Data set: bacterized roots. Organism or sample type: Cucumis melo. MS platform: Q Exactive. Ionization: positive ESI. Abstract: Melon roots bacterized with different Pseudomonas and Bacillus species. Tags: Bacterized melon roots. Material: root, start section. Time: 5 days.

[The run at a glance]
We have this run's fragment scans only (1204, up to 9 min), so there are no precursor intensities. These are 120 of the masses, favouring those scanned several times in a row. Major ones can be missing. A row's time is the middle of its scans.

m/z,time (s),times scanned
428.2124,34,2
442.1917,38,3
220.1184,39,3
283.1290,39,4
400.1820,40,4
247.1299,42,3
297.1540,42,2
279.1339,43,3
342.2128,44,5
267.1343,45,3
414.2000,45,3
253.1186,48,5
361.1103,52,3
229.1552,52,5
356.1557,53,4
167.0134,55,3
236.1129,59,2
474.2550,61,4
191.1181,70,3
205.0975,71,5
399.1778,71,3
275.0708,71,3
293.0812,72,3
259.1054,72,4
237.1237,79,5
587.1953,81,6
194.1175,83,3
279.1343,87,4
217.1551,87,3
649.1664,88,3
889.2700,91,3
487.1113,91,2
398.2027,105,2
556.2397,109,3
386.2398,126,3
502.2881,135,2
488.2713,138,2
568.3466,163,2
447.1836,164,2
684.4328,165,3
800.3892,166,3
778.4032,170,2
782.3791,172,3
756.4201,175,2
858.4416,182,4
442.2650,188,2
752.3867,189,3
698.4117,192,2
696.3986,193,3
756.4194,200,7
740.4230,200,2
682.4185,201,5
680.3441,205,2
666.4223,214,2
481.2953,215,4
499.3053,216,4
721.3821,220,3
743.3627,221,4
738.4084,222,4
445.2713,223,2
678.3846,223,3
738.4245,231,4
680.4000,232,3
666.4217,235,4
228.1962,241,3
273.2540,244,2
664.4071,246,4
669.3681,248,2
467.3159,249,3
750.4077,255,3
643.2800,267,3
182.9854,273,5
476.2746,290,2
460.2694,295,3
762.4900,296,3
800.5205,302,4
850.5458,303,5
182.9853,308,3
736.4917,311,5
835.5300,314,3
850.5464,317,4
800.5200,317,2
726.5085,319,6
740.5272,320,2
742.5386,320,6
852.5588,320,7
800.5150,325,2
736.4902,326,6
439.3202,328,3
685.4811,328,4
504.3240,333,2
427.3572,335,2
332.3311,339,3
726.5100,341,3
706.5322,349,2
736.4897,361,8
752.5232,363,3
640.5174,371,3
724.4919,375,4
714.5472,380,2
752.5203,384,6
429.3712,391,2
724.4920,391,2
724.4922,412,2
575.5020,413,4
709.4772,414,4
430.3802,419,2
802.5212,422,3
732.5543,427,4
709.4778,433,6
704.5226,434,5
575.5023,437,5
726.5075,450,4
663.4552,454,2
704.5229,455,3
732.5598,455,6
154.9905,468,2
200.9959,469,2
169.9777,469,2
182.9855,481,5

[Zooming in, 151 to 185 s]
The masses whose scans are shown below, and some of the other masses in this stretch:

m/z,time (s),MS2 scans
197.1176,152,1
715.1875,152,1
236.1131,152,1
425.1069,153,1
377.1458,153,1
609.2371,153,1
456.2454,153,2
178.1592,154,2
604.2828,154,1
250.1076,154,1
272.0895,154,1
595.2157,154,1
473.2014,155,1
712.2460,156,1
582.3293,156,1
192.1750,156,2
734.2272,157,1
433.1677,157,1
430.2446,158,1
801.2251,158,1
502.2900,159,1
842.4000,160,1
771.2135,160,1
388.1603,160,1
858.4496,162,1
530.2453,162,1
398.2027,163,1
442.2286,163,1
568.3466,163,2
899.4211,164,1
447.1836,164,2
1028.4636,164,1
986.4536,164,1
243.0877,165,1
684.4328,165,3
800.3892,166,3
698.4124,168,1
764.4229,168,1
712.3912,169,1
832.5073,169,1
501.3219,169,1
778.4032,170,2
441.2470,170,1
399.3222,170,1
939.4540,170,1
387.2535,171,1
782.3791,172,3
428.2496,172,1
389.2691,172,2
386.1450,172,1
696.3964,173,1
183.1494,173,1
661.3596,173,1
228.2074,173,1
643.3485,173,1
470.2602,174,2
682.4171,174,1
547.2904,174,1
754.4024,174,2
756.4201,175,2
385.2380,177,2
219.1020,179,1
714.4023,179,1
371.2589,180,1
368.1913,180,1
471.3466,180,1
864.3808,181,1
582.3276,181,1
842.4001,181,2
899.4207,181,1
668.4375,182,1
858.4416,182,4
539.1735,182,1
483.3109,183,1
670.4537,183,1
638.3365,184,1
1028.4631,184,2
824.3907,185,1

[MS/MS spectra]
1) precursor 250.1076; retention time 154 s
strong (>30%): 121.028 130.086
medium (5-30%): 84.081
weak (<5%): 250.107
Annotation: Ion C13H16NO4+, likely [M+H]+ of C13H15NO4; structure open.
Peaks:
  m/z 250.107 C13H16NO4+ (precursor)
  m/z 130.086 C6H12NO2+
  m/z 121.028 C7H5O2+
  m/z 84.081 C5H10N+
Ranked candidates for C13H15NO4 [M+H]+:
  1-(4-hydroxybenzoyl)piperidine-2-carboxylic acid, O=C(O)C1CCCCN1C(=O)c1ccc(O)cc1: 12%
  1-(4-hydroxybenzoyl)-2-methylpyrrolidine-2-carboxylic acid, CC1(C(=O)O)CCCN1C(=O)c1ccc(O)cc1: 5%
  not listed: 83%

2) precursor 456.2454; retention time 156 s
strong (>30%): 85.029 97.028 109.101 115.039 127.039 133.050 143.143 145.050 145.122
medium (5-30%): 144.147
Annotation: Ion C19H38NO11+, likely [M+NH4]+ of C19H34O11; structure open.
Peaks:
  m/z 145.122 C8H17O2+
  m/z 145.050 C6H9O4+
  m/z 143.143 C9H19O+
  m/z 133.050 C5H9O4+
  m/z 127.039 C6H7O3+
  m/z 115.039 C5H7O3+
  m/z 109.101 C8H13+
  m/z 97.028 C5H5O2+
  m/z 85.029 C4H5O2+

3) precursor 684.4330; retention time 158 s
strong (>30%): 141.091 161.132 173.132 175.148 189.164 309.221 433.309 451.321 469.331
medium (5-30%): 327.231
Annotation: Ion C36H62NO11+, likely [M+NH4]+ of C36H58O11; structure open.
Peaks:
  m/z 327.231 C22H31O2+
  m/z 309.221 C22H29O+
  m/z 189.164 C14H21+
  m/z 175.148 C13H19+
  m/z 173.132 C13H17+
  m/z 161.132 C12H17+
  m/z 141.091 C8H13O2+

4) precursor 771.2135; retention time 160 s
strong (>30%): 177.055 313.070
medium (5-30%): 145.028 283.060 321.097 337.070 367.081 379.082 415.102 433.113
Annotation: Ion formula C37H39O18+; adduct and structure open.
Peaks:
  m/z 433.113 C21H21O10+
  m/z 415.102 C21H19O9+
  m/z 379.082 C21H15O7+
  m/z 367.081 C20H15O7+
  m/z 337.070 C19H13O6+
  m/z 321.097 C16H17O7+
  m/z 313.070 C17H13O6+
  m/z 283.060 C16H11O5+
  m/z 177.055 C10H9O3+
  m/z 145.028 C9H5O2+

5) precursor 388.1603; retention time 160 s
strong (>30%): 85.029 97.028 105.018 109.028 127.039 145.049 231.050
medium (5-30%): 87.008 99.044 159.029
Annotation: Ion C17H26NO9+, likely [M+NH4]+ of C17H22O9; structure open.
Peaks:
  m/z 231.050 C9H11O7+
  m/z 159.029 C6H7O5+
  m/z 145.049 C6H9O4+
  m/z 127.039 C6H7O3+
  m/z 109.028 C6H5O2+
  m/z 105.018 C3H5O4+
  m/z 99.044 C5H7O2+
  m/z 97.028 C5H5O2+
  m/z 87.008 C3H3O3+
  m/z 85.029 C4H5O2+
Ranked candidates for C17H22O9 [M+NH4]+:
  O=C(O)CC(=O)OCC1OC(OCCc2ccccc2)C(O)C(O)C1O (in silico): 15%
  not listed: 85%

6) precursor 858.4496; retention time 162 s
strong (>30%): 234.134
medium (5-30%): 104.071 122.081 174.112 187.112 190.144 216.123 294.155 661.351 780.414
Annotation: Small ions: 122.081 C4H12NO3+, 104.071 C4H10NO2+. No confident formula. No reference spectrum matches.

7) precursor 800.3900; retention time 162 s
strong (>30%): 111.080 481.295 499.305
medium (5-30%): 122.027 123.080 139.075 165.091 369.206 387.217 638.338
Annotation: Ion C39H62NO14S+, likely [M+H]+ of C39H61NO14S; structure open.
Peaks:
  m/z 499.305 C30H43O6+
  m/z 481.295 C30H41O5+
  m/z 387.217 C23H31O5+
  m/z 369.206 C23H29O4+
  m/z 165.091 C10H13O2+
  m/z 139.075 C8H11O2+
  m/z 123.080 C8H11O+
  m/z 122.027 C3H8NO2S+
  m/z 111.080 C7H11O+
Ranked candidates for C39H61NO14S [M+H]+:
  CC1(C)C(=O)C(OC2OC(CO)C(O)C(O)C2O)CC2C1=CCC1C2(C)C(=O)CC2(C)C(C(C)(O)C(=O)CC(SCC(N)C(=O)O)C(C)(C)O)C(O)CC12C (in silico): 14%
  not listed: 86%

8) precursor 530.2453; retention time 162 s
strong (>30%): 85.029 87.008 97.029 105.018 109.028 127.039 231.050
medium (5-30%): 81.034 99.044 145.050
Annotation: Ion C21H40NO14+, likely [M+NH4]+ of C21H36O14; structure open.
Peaks:
  m/z 231.050 C9H11O7+
  m/z 145.050 C6H9O4+
  m/z 127.039 C6H7O3+
  m/z 109.028 C6H5O2+
  m/z 105.018 C3H5O4+
  m/z 99.044 C5H7O2+
  m/z 97.029 C5H5O2+
  m/z 87.008 C3H3O3+
  m/z 85.029 C4H5O2+
  m/z 81.034 C5H5O+

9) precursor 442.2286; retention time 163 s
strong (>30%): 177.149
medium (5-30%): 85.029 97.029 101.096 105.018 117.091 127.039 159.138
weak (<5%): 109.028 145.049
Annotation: Ion C18H36NO11+, likely [M+NH4]+ of C18H32O11; structure open.
Peaks:
  m/z 177.149 C9H21O3+
  m/z 159.138 C9H19O2+
  m/z 145.049 C6H9O4+
  m/z 127.039 C6H7O3+
  m/z 117.091 C6H13O2+
  m/z 109.028 C6H5O2+
  m/z 105.018 C3H5O4+
  m/z 101.096 C6H13O+
  m/z 97.029 C5H5O2+
  m/z 85.029 C4H5O2+

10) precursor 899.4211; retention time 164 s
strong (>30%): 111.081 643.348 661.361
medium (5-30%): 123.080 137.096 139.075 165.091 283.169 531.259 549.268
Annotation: Small ions: 123.080 C8H11O+, 111.081 C7H11O+. No confident formula. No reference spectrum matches.

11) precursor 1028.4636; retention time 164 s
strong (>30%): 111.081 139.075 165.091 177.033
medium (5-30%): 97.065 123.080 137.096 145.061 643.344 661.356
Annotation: Small ions: 145.061 C5H9N2O3+, 137.096 C9H13O+, 111.081 C7H11O+, 97.065 C6H9O+. No confident formula. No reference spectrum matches.

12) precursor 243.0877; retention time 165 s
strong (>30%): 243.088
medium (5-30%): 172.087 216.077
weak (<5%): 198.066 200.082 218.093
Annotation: C12H10N4O2, seen as [M+H]+; assigned to lumichrome, Cc1cc2nc3[nH]c(=O)[nH]c(=O)c3nc2cc1C. Class: Pteridines and derivatives.
Peaks:
  m/z 243.088 C12H11N4O2+ (precursor)
  m/z 216.077 C11H10N3O2+
  m/z 200.082 C11H10N3O+
  m/z 198.066 C11H8N3O+
  m/z 172.087 C10H10N3+
Ranked candidates for C12H10N4O2 [M+H]+:
  lumichrome, Cc1cc2nc3[nH]c(=O)[nH]c(=O)c3nc2cc1C: 95%
  not listed: 5%

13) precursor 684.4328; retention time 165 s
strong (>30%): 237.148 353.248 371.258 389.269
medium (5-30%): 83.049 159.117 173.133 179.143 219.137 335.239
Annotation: Ion C36H62NO11+, likely [M+NH4]+ of C36H58O11; structure open.
Peaks:
  m/z 389.269 C24H37O4+
  m/z 371.258 C24H35O3+
  m/z 353.248 C24H33O2+
  m/z 335.239 C24H31O+
  m/z 237.148 C14H21O3+
  m/z 219.137 C14H19O2+
  m/z 179.143 C12H19O+
  m/z 173.133 C13H17+
  m/z 159.117 C12H15+
  m/z 83.049 C5H7O+

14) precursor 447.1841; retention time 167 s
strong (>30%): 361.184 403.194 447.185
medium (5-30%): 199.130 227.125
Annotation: Appears at about the same time as scan 9, and together they fit one molecule, C18H32O11, as [M+NH4]+ there and [M+Na]+ here. That would make the ion C18H32NaO11+.
Peaks:
  m/z 447.185 C18H32NaO11+ (precursor)
  m/z 403.194 C17H32NaO9+
  m/z 361.184 C15H30NaO8+
  m/z 227.125 C10H20NaO4+
  m/z 199.130 C9H20NaO3+

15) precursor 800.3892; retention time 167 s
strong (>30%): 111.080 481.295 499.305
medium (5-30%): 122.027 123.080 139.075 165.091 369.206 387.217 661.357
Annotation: Ion C39H62NO14S+, likely [M+H]+ of C39H61NO14S; structure open.
Peaks:
  m/z 661.357 C36H53O11+
  m/z 499.305 C30H43O6+
  m/z 481.295 C30H41O5+
  m/z 387.217 C23H31O5+
  m/z 369.206 C23H29O4+
  m/z 165.091 C10H13O2+
  m/z 139.075 C8H11O2+
  m/z 123.080 C8H11O+
  m/z 122.027 C3H8NO2S+
  m/z 111.080 C7H11O+
Ranked candidates for C39H61NO14S [M+H]+:
  CC1(C)C(=O)C(OC2OC(CO)C(O)C(O)C2O)CC2C1=CCC1C2(C)C(=O)CC2(C)C(C(C)(O)C(=O)CC(SCC(N)C(=O)O)C(C)(C)O)C(O)CC12C (in silico): 14%
  not listed: 86%

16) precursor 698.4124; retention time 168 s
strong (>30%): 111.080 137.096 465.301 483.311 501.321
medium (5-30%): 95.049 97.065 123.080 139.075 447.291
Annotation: Tentatively CC(C)(O)C=CC(=O)C(C)(O)C1C(O)CC2(C)C3CC=C4C(CC(OC5OC(CO)C(O)C(O)C5O)C(O)C4(C)C)C3(C)C(=O)CC12C or a related isomer (C36H56O12, [M+NH4]+).
Peaks:
  m/z 501.321 C30H45O6+
  m/z 139.075 C8H11O2+
  m/z 137.096 C9H13O+
  m/z 123.080 C8H11O+
  m/z 111.080 C7H11O+
  m/z 97.065 C6H9O+
  m/z 95.049 C6H7O+

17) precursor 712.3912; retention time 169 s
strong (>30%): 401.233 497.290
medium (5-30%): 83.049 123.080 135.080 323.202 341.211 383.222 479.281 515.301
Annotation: Ion C36H58NO13+, likely [M+NH4]+ of C36H54O13; structure open.
Peaks:
  m/z 515.301 C30H43O7+
  m/z 401.233 C24H33O5+
  m/z 383.222 C24H31O4+
  m/z 341.211 C22H29O3+
  m/z 323.202 C22H27O2+
  m/z 135.080 C9H11O+
  m/z 123.080 C8H11O+
  m/z 83.049 C5H7O+

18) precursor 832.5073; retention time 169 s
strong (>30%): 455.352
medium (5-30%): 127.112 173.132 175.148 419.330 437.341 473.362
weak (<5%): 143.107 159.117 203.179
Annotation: Ion C42H74NO15+, likely [M+NH4]+ of C42H70O15; structure open.
Peaks:
  m/z 473.362 C30H49O4+
  m/z 455.352 C30H47O3+
  m/z 437.341 C30H45O2+
  m/z 419.330 C30H43O+
  m/z 203.179 C15H23+
  m/z 175.148 C13H19+
  m/z 173.132 C13H17+
  m/z 159.117 C12H15+
  m/z 143.107 C8H15O2+
  m/z 127.112 C8H15O+

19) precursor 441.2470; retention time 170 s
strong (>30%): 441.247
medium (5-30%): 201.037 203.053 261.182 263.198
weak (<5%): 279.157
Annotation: Ion C21H38NaO8+, likely [M+Na]+ of C21H38O8; structure open.
Peaks:
  m/z 441.247 C21H38NaO8+ (precursor)
  m/z 279.157 C14H24NaO4+
  m/z 263.198 C15H28NaO2+
  m/z 261.182 C15H26NaO2+
  m/z 203.053 C6H12NaO6+
  m/z 201.037 C6H10NaO6+

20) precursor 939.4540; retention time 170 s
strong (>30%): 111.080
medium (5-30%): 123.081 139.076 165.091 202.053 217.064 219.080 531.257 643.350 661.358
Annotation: Small ions: 123.081 C8H11O+, 111.080 C7H11O+. No confident formula. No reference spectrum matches.

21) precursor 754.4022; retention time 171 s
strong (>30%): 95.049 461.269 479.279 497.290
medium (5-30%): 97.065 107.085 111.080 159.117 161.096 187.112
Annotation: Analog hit: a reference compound | CC(=O)OC(C)(C)C=CC(=O)C(C)(O)C1C(O)CC2(C)C3CC=C4C(C=C(OC5OC(CO)C(O)C(O)C5O)C(=O)C4(C)C)C3(C)C(=O)CC12C | [M+NH4]+ | delta +18.0106 | +H2O. 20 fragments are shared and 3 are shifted. That gives C38H60NO14+. The scaffold is a hypothesis.
Peaks:
  m/z 497.290 C30H41O6+
  m/z 187.112 C13H15O+
  m/z 161.096 C11H13O+
  m/z 159.117 C12H15+
  m/z 111.080 C7H11O+
  m/z 107.085 C8H11+
  m/z 97.065 C6H9O+
  m/z 95.049 C6H7O+

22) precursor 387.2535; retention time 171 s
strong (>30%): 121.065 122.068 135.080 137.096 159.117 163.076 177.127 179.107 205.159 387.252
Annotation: Ion formula C24H35O4+; adduct and structure open.
Peaks:
  m/z 387.252 C24H35O4+ (precursor)
  m/z 205.159 C14H21O+
  m/z 179.107 C11H15O2+
  m/z 177.127 C12H17O+
  m/z 163.076 C10H11O2+
  m/z 159.117 C12H15+
  m/z 137.096 C9H13O+
  m/z 135.080 C9H11O+
  m/z 121.065 C8H9O+

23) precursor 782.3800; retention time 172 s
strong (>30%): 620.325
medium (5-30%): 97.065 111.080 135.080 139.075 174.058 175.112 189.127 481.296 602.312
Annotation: Ion C39H60NO13S+, likely [M+H]+ of C39H59NO13S; structure open.
Peaks:
  m/z 620.325 C33H50NO8S+
  m/z 481.296 C30H41O5+
  m/z 189.127 C13H17O+
  m/z 175.112 C12H15O+
  m/z 174.058 C7H12NO2S+
  m/z 139.075 C8H11O2+
  m/z 135.080 C9H11O+
  m/z 111.080 C7H11O+
  m/z 97.065 C6H9O+

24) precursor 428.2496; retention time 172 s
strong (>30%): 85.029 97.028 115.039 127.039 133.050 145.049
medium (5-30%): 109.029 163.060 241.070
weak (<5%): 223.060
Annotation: Ion C18H38NO10+, likely [M+NH4]+ of C18H34O10; structure open. Class: Fatty Acyls.
Peaks:
  m/z 223.060 C11H11O5+
  m/z 163.060 C6H11O5+
  m/z 145.049 C6H9O4+
  m/z 133.050 C5H9O4+
  m/z 127.039 C6H7O3+
  m/z 115.039 C5H7O3+
  m/z 109.029 C6H5O2+
  m/z 97.028 C5H5O2+
  m/z 85.029 C4H5O2+

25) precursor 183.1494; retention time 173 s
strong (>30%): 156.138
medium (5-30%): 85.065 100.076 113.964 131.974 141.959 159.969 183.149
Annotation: Ion C10H19N2O+, likely [M+H]+ of C10H18N2O; structure open.
Peaks:
  m/z 183.149 C10H19N2O+ (precursor)
  m/z 156.138 C9H18NO+
  m/z 100.076 C5H10NO+
  m/z 85.065 C5H9O+

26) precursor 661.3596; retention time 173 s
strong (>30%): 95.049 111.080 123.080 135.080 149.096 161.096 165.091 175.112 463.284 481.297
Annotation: Ion formula C36H53O11+; adduct and structure open.
Peaks:
  m/z 481.297 C30H41O5+
  m/z 463.284 C30H39O4+
  m/z 175.112 C12H15O+
  m/z 165.091 C10H13O2+
  m/z 161.096 C11H13O+
  m/z 149.096 C10H13O+
  m/z 135.080 C9H11O+
  m/z 123.080 C8H11O+
  m/z 111.080 C7H11O+
  m/z 95.049 C6H7O+

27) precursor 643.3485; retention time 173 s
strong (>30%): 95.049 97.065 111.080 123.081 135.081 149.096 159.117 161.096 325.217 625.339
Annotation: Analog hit: 3-Epi-Isocucurbitacin D | CC(C)(O)C=CC(=O)C(C)(O)C1C(O)CC2(C)C3CC=C4C(CC(=O)C(O)C4(C)C)C3(C)C(=O)CC12C | [M+H-2H2O]+ | delta +162.0528 | +C6H10O5. 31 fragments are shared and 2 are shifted. Ion formula C36H51O10+. The link is tentative.
Peaks:
  m/z 625.339 C36H49O9+
  m/z 161.096 C11H13O+
  m/z 159.117 C12H15+
  m/z 149.096 C10H13O+
  m/z 135.081 C9H11O+
  m/z 123.081 C8H11O+
  m/z 111.080 C7H11O+
  m/z 97.065 C6H9O+
  m/z 95.049 C6H7O+

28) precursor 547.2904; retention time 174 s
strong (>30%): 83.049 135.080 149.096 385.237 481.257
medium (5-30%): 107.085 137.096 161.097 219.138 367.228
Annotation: Ion formula C30H43O9+; adduct and structure open.
Peaks:
  m/z 481.257 C29H37O6+
  m/z 385.237 C24H33O4+
  m/z 367.228 C24H31O3+
  m/z 219.138 C14H19O2+
  m/z 161.097 C11H13O+
  m/z 149.096 C10H13O+
  m/z 137.096 C9H13O+
  m/z 135.080 C9H11O+
  m/z 107.085 C8H11+
  m/z 83.049 C5H7O+

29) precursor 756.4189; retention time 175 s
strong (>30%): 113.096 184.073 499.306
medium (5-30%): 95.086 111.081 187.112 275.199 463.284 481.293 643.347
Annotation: Small ions: 113.096 C7H13O+, 111.081 C7H11O+, 95.086 C7H11+. No confident formula. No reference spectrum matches.

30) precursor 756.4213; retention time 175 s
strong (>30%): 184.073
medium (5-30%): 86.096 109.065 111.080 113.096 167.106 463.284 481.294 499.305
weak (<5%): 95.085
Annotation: Small ions: 113.096 C7H13O+, 111.080 C7H11O+, 109.065 C7H9O+, 86.096 C5H12N+. No confident formula. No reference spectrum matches.

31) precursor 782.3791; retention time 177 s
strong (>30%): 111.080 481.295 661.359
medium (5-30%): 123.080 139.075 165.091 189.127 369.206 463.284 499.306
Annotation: Best ion formula, uncertain: C39H60NO13S+. This scan alone may not settle the call.
Peaks:
  m/z 499.306 C30H43O6+
  m/z 481.295 C30H41O5+
  m/z 463.284 C30H39O4+
  m/z 369.206 C23H29O4+
  m/z 189.127 C13H17O+
  m/z 165.091 C10H13O2+
  m/z 139.075 C8H11O2+
  m/z 123.080 C8H11O+
  m/z 111.080 C7H11O+

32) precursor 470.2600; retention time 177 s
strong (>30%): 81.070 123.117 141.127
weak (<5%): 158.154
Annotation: Best ion formula, uncertain: C20H40NO11+.
Peaks:
  m/z 158.154 C9H20NO+
  m/z 141.127 C9H17O+
  m/z 123.117 C9H15+
  m/z 81.070 C6H9+

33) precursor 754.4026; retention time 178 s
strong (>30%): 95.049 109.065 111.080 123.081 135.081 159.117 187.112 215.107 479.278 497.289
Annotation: Ion C38H60NO14+, likely [M+NH4]+ of C38H56O14; structure open. Class: Steroids and steroid derivatives.
Peaks:
  m/z 497.289 C30H41O6+
  m/z 215.107 C14H15O2+
  m/z 187.112 C13H15O+
  m/z 159.117 C12H15+
  m/z 135.081 C9H11O+
  m/z 123.081 C8H11O+
  m/z 111.080 C7H11O+
  m/z 109.065 C7H9O+
  m/z 95.049 C6H7O+

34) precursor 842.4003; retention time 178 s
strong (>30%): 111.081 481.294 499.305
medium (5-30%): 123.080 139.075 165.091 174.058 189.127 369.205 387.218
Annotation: Best ion formula, uncertain: C41H64NO15S+.
Peaks:
  m/z 499.305 C30H43O6+
  m/z 481.294 C30H41O5+
  m/z 387.218 C23H31O5+
  m/z 369.205 C23H29O4+
  m/z 189.127 C13H17O+
  m/z 174.058 C7H12NO2S+
  m/z 165.091 C10H13O2+
  m/z 139.075 C8H11O2+
  m/z 123.080 C8H11O+
  m/z 111.081 C7H11O+

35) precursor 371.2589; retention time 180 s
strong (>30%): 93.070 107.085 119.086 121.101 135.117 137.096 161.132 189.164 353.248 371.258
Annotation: Ion formula C24H35O3+; adduct and structure open.
Peaks:
  m/z 371.258 C24H35O3+ (precursor)
  m/z 353.248 C24H33O2+
  m/z 189.164 C14H21+
  m/z 161.132 C12H17+
  m/z 137.096 C9H13O+
  m/z 135.117 C10H15+
  m/z 121.101 C9H13+
  m/z 119.086 C9H11+
  m/z 107.085 C8H11+
  m/z 93.070 C7H9+

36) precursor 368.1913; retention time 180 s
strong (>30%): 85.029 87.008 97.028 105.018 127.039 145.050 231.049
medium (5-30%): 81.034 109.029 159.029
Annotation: Ion C15H30NO9+, likely [M+NH4]+ of C15H26O9; structure open.
Peaks:
  m/z 159.029 C6H7O5+
  m/z 145.050 C6H9O4+
  m/z 127.039 C6H7O3+
  m/z 109.029 C6H5O2+
  m/z 105.018 C3H5O4+
  m/z 97.028 C5H5O2+
  m/z 87.008 C3H3O3+
  m/z 85.029 C4H5O2+
  m/z 81.034 C5H5O+
Ranked candidates for C15H26O9 [M+NH4]+:
  CCCCCCOC1OC(COC(=O)CC(=O)O)C(O)C(O)C1O (in silico): 18%
  not listed: 82%

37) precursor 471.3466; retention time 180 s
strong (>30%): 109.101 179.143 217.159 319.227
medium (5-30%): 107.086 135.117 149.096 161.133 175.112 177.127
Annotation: Ion formula C30H47O4+; adduct and structure open.
Peaks:
  m/z 319.227 C20H31O3+
  m/z 217.159 C15H21O+
  m/z 179.143 C12H19O+
  m/z 177.127 C12H17O+
  m/z 175.112 C12H15O+
  m/z 161.133 C12H17+
  m/z 149.096 C10H13O+
  m/z 135.117 C10H15+
  m/z 109.101 C8H13+
  m/z 107.086 C8H11+

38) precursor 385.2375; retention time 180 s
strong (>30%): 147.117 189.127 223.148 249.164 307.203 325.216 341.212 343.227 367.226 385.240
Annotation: Ion formula C24H33O4+; adduct and structure open.
Peaks:
  m/z 385.240 C24H33O4+ (precursor)
  m/z 367.226 C24H31O3+
  m/z 343.227 C22H31O3+
  m/z 341.212 C22H29O3+
  m/z 325.216 C22H29O2+
  m/z 249.164 C19H21+
  m/z 223.148 C17H19+
  m/z 189.127 C13H17O+
  m/z 147.117 C11H15+

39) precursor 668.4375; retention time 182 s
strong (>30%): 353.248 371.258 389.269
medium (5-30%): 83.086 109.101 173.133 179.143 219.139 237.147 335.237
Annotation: Ion C36H62NO10+, likely [M+NH4]+ of C36H58O10; structure open. Class: Steroids and steroid derivatives.
Peaks:
  m/z 389.269 C24H37O4+
  m/z 371.258 C24H35O3+
  m/z 353.248 C24H33O2+
  m/z 335.237 C24H31O+
  m/z 219.139 C14H19O2+
  m/z 179.143 C12H19O+
  m/z 173.133 C13H17+
  m/z 109.101 C8H13+
  m/z 83.086 C6H11+

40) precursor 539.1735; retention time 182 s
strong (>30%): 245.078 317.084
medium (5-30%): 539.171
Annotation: Ion C23H32NaO13+, likely [M+Na]+ of C23H32O13; structure open.
Peaks:
  m/z 539.171 C23H32NaO13+ (precursor)
  m/z 317.084 C11H18NaO9+
  m/z 245.078 C12H14NaO4+

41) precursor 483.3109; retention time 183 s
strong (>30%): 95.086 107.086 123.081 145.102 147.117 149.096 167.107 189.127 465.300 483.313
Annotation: Ion formula C30H43O5+; adduct and structure open.
Peaks:
  m/z 483.313 C30H43O5+ (precursor)
  m/z 465.300 C30H41O4+
  m/z 189.127 C13H17O+
  m/z 167.107 C10H15O2+
  m/z 149.096 C10H13O+
  m/z 147.117 C11H15+
  m/z 145.102 C11H13+
  m/z 123.081 C8H11O+
  m/z 107.086 C8H11+
  m/z 95.086 C7H11+

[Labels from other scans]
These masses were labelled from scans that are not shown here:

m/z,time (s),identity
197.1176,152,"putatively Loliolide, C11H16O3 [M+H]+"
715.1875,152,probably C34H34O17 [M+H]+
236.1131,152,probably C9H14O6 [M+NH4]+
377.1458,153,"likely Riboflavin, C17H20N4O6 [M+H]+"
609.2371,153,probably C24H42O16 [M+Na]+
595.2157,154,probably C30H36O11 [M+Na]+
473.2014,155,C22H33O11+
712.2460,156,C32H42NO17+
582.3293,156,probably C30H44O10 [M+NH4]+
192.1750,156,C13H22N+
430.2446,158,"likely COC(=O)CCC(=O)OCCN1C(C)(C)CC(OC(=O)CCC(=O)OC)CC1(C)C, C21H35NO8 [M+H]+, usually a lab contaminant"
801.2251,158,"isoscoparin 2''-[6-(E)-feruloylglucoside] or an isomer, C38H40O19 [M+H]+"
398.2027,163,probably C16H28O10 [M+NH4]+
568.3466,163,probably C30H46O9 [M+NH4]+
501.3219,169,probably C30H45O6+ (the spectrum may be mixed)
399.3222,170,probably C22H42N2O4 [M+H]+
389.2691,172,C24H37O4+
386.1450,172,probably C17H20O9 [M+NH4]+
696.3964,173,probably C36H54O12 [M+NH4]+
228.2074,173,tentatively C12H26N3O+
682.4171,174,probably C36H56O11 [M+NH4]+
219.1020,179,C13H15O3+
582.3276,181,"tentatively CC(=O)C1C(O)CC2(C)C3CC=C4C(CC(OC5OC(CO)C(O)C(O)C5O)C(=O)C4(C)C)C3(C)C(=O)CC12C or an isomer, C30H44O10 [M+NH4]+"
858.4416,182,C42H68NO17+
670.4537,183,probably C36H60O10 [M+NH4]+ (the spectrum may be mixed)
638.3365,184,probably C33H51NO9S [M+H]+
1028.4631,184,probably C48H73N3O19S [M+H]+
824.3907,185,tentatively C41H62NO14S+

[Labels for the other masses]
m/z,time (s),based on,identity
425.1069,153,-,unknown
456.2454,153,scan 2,probably C19H34O11 [M+NH4]+
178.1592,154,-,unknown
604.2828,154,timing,probably [M+NH4]+ of the molecule that gives 609.2371 (C24H42O16)
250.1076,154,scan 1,probably C13H15NO4 [M+H]+
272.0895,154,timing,probably [M+Na]+ of the molecule that gives 250.1076 (C13H15NO4)
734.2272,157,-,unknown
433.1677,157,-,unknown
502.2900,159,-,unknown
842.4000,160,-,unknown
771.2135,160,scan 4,C37H39O18+
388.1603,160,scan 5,probably C17H22O9 [M+NH4]+
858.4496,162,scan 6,unknown
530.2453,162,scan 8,probably C21H36O14 [M+NH4]+
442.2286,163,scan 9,probably C18H32O11 [M+NH4]+
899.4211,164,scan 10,unknown
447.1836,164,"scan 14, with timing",probably [M+Na]+ of the molecule that gives 442.2286 (C18H32O11)
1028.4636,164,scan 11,unknown
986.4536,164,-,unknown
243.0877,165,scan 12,"lumichrome, C12H10N4O2 [M+H]+"
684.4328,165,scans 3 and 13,probably C36H58O11 [M+NH4]+
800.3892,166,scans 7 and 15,probably C39H61NO14S [M+H]+
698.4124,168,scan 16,"tentatively CC(C)(O)C=CC(=O)C(C)(O)C1C(O)CC2(C)C3CC=C4C(CC(OC5OC(CO)C(O)C(O)C5O)C(O)C4(C)C)C3(C)C(=O)CC12C or an isomer, C36H56O12 [M+NH4]+"
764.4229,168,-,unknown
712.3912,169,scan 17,probably C36H54O13 [M+NH4]+
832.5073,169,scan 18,probably C42H70O15 [M+NH4]+
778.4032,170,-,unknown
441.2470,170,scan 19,probably C21H38O8 [M+Na]+
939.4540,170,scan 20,unknown
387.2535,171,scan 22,C24H35O4+
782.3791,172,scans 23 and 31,probably C39H59NO13S [M+H]+
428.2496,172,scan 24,probably C18H34O10 [M+NH4]+
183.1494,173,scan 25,probably C10H18N2O [M+H]+
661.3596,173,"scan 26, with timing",probably [M+H-H2O]+ of the molecule that gives 696.3964 (C36H54O12)
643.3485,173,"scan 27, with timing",probably [M+H-2H2O]+ of the molecule that gives 696.3964 (C36H54O12)
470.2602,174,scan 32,tentatively C20H40NO11+
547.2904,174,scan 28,C30H43O9+
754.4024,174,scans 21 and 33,probably C38H56O14 [M+NH4]+
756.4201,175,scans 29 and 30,unknown
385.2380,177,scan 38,C24H33O4+
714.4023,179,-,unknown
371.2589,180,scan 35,C24H35O3+
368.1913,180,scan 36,probably C15H26O9 [M+NH4]+
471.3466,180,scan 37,C30H47O4+
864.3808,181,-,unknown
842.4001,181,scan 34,tentatively C41H64NO15S+
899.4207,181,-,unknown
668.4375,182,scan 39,probably C36H58O10 [M+NH4]+
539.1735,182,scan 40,probably C23H32O13 [M+Na]+
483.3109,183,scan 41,C30H43O5+

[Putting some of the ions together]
- At 153 s, 2 masses probably come from one molecule, C24H42O16: 609.2371 [M+Na]+ and 604.2828 [M+NH4]+.
- At 154 s, 2 masses probably come from one molecule, C13H15NO4: 250.1076 [M+H]+ and 272.0895 [M+Na]+.
- At 163 s, 2 masses probably come from one molecule, C18H32O11: 442.2286 [M+NH4]+ and 447.1836 [M+Na]+.
- At 173 s, 3 masses probably come from one molecule, C36H54O12: 696.3964 [M+NH4]+, 661.3596 [M+H-H2O]+ and 643.3485 [M+H-2H2O]+.